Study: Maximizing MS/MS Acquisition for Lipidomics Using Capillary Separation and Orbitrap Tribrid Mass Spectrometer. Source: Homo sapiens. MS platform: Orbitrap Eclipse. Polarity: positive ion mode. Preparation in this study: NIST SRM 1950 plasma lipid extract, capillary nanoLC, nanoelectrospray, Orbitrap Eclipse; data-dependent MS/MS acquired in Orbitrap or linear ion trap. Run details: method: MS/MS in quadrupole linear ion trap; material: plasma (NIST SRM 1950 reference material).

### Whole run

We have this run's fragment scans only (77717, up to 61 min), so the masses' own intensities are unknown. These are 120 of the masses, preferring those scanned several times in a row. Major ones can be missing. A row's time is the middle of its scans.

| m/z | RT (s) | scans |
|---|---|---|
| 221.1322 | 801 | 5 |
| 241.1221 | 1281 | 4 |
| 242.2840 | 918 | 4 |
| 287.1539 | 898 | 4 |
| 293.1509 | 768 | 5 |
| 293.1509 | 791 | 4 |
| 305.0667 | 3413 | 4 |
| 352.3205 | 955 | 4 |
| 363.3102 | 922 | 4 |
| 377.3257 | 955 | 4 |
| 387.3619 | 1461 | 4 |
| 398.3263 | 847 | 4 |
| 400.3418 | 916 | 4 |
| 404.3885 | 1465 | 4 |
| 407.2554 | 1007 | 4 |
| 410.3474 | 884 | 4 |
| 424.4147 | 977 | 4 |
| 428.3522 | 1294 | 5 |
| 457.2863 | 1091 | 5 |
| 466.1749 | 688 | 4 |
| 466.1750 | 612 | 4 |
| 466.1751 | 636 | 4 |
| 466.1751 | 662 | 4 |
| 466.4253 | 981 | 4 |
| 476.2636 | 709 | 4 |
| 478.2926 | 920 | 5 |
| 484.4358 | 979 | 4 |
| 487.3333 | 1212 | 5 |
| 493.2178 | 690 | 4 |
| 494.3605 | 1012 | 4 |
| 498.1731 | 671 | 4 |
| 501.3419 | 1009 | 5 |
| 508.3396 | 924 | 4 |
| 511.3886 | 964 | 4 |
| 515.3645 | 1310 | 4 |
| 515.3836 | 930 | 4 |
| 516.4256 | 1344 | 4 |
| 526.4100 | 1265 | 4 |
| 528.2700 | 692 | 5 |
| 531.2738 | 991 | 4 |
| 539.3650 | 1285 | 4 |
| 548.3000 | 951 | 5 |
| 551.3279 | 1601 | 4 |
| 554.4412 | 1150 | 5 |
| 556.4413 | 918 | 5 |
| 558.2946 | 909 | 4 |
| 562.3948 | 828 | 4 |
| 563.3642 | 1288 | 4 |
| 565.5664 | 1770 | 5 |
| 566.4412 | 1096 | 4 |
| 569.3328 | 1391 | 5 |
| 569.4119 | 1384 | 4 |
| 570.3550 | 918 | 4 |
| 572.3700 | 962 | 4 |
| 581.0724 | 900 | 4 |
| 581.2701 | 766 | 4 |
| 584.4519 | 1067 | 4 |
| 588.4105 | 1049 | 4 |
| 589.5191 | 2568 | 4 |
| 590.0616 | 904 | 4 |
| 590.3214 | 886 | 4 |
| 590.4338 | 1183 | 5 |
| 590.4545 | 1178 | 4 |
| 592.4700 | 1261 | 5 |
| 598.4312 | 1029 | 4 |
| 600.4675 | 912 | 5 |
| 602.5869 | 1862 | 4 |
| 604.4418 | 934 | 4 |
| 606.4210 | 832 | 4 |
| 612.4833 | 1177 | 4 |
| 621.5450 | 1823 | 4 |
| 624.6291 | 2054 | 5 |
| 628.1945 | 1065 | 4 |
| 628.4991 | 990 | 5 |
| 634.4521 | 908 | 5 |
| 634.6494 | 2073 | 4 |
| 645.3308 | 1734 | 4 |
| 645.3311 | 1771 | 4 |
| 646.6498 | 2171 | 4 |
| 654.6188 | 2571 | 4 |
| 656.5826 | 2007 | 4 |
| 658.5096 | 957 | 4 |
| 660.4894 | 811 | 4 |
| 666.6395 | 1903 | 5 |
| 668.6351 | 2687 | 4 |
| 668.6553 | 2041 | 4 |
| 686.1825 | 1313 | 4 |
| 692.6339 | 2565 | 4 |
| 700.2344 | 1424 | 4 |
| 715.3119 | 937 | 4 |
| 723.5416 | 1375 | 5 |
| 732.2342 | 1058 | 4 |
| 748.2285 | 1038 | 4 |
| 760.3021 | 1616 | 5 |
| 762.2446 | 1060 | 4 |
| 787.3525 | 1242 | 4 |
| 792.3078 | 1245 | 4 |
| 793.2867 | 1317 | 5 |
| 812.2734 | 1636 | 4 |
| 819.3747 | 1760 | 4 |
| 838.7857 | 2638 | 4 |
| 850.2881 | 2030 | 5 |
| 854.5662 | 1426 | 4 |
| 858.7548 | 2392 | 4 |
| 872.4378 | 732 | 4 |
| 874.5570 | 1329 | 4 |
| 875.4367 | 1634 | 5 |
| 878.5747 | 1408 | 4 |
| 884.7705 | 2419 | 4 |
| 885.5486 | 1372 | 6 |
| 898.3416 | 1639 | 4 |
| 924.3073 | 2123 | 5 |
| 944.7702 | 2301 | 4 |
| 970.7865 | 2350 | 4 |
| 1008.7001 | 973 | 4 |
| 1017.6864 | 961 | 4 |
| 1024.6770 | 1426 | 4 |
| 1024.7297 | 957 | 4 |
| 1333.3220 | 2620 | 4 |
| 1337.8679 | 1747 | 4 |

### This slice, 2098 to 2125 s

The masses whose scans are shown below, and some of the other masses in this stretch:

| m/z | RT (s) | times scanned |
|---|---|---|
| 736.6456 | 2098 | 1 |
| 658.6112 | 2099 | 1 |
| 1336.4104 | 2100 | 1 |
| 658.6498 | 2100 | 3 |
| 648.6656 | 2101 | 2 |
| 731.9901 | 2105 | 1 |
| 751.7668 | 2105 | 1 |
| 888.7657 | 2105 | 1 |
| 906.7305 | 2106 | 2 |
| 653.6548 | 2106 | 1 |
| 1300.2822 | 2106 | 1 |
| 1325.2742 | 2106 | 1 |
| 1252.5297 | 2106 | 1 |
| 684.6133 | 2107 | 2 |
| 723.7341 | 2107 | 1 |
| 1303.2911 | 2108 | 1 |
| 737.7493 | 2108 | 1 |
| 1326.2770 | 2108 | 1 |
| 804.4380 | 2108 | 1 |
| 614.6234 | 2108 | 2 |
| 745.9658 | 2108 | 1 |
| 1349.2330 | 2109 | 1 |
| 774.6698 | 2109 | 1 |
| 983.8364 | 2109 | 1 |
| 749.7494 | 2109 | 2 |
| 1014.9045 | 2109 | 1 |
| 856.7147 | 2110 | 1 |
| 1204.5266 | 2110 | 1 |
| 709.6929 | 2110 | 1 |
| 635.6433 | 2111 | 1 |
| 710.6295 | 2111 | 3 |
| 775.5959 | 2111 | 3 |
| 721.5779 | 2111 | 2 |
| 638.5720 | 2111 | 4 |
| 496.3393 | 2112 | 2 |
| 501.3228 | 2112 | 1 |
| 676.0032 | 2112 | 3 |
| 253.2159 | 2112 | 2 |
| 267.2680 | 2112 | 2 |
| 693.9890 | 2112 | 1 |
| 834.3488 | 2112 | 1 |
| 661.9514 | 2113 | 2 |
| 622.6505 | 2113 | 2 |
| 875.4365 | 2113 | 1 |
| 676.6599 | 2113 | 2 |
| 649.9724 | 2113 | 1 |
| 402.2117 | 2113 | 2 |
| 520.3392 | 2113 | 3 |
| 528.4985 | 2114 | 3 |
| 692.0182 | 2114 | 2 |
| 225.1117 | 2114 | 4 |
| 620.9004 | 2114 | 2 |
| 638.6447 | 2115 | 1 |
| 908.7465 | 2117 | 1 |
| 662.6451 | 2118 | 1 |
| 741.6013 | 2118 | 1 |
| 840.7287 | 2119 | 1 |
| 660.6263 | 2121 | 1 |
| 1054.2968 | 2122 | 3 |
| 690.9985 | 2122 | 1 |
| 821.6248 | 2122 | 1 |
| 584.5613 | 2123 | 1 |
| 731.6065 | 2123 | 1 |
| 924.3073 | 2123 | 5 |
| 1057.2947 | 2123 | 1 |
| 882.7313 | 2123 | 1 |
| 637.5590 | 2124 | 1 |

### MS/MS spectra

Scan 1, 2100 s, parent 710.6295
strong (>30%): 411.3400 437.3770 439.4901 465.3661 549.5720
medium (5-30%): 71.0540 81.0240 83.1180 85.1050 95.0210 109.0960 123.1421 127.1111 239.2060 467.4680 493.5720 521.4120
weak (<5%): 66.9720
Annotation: Ion formula probably C43H84NO6+. Some main peaks are unassigned, so the spectrum may be mixed.

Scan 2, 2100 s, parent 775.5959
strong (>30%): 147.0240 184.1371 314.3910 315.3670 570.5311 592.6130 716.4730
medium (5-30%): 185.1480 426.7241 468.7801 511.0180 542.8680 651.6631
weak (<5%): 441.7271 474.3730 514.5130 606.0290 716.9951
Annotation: Ion formula probably C42H84N2O8P+.

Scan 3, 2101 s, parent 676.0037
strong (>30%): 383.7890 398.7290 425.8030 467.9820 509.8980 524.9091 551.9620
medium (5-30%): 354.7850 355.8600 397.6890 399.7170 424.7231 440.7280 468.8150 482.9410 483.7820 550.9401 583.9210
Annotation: Likely inorganic or metal-containing ion.

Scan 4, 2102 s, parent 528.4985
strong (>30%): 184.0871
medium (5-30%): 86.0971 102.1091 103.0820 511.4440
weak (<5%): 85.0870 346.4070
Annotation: Tentative formulas, best first: C32H66NO4+, score 0.20.

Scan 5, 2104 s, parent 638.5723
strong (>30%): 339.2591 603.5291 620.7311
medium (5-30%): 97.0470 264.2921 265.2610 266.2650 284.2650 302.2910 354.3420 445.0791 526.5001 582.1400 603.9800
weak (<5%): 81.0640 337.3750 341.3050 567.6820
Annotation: Ion formula probably C39H76NO5+. Some main peaks are unassigned, so the spectrum may be mixed.

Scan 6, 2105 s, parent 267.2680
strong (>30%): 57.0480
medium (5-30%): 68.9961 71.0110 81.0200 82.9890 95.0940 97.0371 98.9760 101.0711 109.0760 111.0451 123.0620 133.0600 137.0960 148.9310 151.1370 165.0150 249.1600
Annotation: Not annotated.

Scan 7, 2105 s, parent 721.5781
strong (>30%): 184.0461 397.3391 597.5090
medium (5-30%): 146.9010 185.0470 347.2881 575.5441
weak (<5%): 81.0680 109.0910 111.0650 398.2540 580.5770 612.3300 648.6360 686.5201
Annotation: Ion formula probably C42H82NaO5S+. This ion alone may not settle the call. Some main peaks are unassigned, so the spectrum may be mixed.

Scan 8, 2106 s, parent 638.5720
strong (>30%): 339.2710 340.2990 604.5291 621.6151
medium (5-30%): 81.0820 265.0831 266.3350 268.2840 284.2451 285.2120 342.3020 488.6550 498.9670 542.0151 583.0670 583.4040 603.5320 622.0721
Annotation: Ion formula probably C39H76NO5+. Some main peaks are unassigned, so the spectrum may be mixed.

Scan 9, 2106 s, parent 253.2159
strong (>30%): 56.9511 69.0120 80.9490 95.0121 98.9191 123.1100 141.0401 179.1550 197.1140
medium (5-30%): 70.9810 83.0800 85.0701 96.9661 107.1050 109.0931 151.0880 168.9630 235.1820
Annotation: No annotation.

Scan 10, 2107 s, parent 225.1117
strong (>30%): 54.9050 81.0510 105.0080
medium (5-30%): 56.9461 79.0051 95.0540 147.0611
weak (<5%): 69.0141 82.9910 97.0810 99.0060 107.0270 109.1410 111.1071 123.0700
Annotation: Ion formula probably C12H17O4+. This scan alone may not settle the call. Some main peaks are unassigned, so the spectrum may be mixed.

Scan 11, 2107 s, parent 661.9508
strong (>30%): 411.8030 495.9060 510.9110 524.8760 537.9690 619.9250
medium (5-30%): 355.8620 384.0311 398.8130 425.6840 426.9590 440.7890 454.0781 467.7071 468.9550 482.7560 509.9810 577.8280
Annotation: Likely inorganic or metal-containing ion.

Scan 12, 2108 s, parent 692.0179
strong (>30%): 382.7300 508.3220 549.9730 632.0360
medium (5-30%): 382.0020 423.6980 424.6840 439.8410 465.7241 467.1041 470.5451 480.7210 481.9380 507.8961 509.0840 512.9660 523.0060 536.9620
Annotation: Likely inorganic or metal-containing ion.

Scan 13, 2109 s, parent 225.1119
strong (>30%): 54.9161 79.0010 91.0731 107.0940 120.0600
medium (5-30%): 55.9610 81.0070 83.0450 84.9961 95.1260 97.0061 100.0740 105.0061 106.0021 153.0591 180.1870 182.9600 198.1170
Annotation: Ion formula C12H17O4+; adduct and structure open. This scan alone may not settle the call. Some main peaks are unassigned, so the spectrum may be mixed.

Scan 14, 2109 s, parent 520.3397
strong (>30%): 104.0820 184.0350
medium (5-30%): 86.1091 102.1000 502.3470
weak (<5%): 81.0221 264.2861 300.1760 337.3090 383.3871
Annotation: Ion formula C26H51NO7P+; adduct and structure open. This scan alone may not settle the call.

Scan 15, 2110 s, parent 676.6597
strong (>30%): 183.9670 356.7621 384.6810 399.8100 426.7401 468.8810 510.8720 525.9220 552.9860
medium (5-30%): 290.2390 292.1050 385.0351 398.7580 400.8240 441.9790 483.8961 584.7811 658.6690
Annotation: Likely inorganic or metal-containing ion.

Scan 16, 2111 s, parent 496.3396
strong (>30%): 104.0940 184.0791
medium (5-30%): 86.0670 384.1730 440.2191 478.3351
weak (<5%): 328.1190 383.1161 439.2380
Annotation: Ion formula C24H51NO7P+; adduct and structure open. Some main peaks are unassigned, so the spectrum may be mixed.

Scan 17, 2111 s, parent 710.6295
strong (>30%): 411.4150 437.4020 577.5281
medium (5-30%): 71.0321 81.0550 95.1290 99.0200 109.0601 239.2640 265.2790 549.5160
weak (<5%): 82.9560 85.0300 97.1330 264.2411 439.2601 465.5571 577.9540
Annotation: Ion formula C43H84NO6+; adduct and structure open. This scan alone may not settle the call.

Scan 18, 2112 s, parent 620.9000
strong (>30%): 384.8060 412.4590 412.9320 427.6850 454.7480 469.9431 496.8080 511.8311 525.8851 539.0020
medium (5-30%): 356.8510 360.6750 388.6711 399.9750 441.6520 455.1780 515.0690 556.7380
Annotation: Likely inorganic or metal-containing ion.

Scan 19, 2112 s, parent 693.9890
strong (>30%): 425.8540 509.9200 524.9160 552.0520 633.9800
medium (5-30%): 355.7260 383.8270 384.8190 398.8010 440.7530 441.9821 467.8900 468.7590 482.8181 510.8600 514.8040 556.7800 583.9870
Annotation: Likely inorganic or metal-containing ion.

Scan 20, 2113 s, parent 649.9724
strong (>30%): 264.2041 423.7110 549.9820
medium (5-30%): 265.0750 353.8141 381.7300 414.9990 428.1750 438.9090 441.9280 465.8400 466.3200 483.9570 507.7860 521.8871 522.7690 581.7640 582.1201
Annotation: Likely inorganic or metal-containing ion.

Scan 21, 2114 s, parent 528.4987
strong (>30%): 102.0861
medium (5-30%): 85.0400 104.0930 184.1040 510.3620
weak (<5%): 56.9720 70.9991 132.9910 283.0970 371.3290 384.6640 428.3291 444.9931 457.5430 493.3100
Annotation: Ion formula probably C32H66NO4+. Some main peaks are unassigned, so the spectrum may be mixed.

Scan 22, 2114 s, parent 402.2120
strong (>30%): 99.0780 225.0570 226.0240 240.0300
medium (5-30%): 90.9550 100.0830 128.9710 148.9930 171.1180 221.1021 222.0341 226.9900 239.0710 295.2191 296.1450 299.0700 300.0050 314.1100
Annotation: Likely siloxane background ion. This scan alone may not settle the call.

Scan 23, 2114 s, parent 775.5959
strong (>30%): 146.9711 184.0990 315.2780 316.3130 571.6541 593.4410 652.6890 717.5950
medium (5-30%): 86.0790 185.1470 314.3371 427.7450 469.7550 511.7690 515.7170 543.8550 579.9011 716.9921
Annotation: Likely the lipid PC 34:2 (C42H80NO8P, [M+NH4]+).
Annotated peaks:
  146.9711 C3H2NO4P+•
  184.0990 C12H12N2+•
  315.2780 C21H35N2+

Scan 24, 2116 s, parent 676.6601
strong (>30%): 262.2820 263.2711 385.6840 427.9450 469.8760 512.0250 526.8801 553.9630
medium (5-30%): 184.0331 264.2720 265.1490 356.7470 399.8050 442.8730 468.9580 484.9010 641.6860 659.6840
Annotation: Ion formula probably C44H86NO3+. Some main peaks are unassigned, so the spectrum may be mixed.

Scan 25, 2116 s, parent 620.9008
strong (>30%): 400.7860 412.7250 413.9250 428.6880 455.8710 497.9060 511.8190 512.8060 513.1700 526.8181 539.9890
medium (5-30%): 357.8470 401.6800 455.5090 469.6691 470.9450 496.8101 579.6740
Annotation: Likely inorganic or metal-containing ion.

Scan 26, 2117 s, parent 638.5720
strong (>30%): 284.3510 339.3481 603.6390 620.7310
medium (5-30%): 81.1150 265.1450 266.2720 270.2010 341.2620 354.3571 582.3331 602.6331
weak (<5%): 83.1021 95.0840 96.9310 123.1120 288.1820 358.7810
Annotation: Ion formula probably C39H76NO5+. Some main peaks are unassigned, so the spectrum may be mixed.

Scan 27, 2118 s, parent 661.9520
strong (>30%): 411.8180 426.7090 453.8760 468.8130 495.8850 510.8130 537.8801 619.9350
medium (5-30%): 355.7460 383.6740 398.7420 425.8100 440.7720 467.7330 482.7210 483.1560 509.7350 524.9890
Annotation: Likely inorganic or metal-containing ion.

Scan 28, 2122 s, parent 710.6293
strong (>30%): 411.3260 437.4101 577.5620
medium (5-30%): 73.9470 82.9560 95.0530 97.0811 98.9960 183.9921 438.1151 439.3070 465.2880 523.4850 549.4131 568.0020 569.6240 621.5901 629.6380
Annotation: Ion formula probably C43H84NO6+. This scan alone may not settle the call.

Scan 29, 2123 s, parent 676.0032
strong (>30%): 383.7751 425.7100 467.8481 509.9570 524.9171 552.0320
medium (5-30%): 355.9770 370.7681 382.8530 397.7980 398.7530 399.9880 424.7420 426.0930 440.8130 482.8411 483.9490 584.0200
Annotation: Likely inorganic or metal-containing ion.

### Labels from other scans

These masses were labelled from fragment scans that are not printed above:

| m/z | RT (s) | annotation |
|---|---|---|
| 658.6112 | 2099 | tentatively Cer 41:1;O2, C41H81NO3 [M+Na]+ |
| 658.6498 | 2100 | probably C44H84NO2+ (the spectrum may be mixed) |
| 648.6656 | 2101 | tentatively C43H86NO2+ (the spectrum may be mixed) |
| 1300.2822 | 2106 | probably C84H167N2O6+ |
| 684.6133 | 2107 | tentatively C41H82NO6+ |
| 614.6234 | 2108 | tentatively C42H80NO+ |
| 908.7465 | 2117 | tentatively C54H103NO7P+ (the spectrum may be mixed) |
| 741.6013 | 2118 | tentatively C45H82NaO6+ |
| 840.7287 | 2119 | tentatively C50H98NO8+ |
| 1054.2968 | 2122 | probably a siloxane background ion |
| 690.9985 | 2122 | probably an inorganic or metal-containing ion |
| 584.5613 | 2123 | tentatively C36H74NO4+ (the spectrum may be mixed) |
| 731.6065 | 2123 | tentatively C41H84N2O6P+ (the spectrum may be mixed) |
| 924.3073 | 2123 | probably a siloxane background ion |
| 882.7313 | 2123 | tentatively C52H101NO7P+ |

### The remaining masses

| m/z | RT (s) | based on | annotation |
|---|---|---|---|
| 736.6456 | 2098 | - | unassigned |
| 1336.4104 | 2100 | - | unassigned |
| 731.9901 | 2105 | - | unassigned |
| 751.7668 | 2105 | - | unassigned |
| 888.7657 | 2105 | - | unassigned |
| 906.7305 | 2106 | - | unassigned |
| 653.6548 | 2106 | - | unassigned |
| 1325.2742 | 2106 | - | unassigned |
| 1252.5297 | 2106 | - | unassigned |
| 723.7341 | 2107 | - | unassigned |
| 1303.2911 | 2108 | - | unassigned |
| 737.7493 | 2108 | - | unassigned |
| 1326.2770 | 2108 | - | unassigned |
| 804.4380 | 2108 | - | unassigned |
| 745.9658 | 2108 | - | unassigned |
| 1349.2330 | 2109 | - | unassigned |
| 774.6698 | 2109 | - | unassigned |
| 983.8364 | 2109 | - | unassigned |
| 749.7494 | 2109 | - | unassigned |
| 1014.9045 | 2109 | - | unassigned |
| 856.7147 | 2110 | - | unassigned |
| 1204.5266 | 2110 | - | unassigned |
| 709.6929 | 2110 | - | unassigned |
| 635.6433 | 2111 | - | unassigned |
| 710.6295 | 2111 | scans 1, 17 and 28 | tentatively C43H84NO6+ (the spectrum may be mixed) |
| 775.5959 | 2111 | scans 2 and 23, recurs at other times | likely PC 34:2, C42H80NO8P [M+NH4]+ (perhaps background, or a peak's tail) |
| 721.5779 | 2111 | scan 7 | tentatively C42H82NaO5S+ (the spectrum may be mixed) |
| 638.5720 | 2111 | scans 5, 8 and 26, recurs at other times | tentatively C39H76NO5+ (the spectrum may be mixed) (perhaps background, or a peak's tail) |
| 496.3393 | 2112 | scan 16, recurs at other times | probably C24H51NO7P+ (the spectrum may be mixed) (perhaps background, or a peak's tail) |
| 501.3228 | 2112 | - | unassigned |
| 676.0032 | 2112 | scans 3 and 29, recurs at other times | probably an inorganic or metal-containing ion (perhaps background, or a peak's tail) |
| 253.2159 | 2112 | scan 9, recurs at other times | unassigned (perhaps background, or a peak's tail) |
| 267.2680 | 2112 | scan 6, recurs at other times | unassigned (perhaps background, or a peak's tail) |
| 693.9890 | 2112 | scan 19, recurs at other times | probably an inorganic or metal-containing ion (perhaps background, or a peak's tail) |
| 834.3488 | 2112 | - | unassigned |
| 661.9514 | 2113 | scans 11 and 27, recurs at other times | probably an inorganic or metal-containing ion (perhaps background, or a peak's tail) |
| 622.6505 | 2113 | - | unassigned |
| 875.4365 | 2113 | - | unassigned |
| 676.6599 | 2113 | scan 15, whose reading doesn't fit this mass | unassigned |
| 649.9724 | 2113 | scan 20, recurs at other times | probably an inorganic or metal-containing ion (perhaps background, or a peak's tail) |
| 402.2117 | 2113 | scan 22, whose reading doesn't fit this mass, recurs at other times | unassigned (perhaps background, or a peak's tail) |
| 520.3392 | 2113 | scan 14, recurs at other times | probably C26H51NO7P+ (perhaps background, or a peak's tail) |
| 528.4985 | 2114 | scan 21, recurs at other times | tentatively C32H66NO4+ (the spectrum may be mixed) (perhaps background, or a peak's tail) |
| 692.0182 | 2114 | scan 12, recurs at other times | probably an inorganic or metal-containing ion (perhaps background, or a peak's tail) |
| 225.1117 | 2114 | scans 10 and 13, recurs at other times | tentatively C12H17O4+ (the spectrum may be mixed) (perhaps background, or a peak's tail) |
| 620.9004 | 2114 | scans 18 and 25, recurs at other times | probably an inorganic or metal-containing ion (perhaps background, or a peak's tail) |
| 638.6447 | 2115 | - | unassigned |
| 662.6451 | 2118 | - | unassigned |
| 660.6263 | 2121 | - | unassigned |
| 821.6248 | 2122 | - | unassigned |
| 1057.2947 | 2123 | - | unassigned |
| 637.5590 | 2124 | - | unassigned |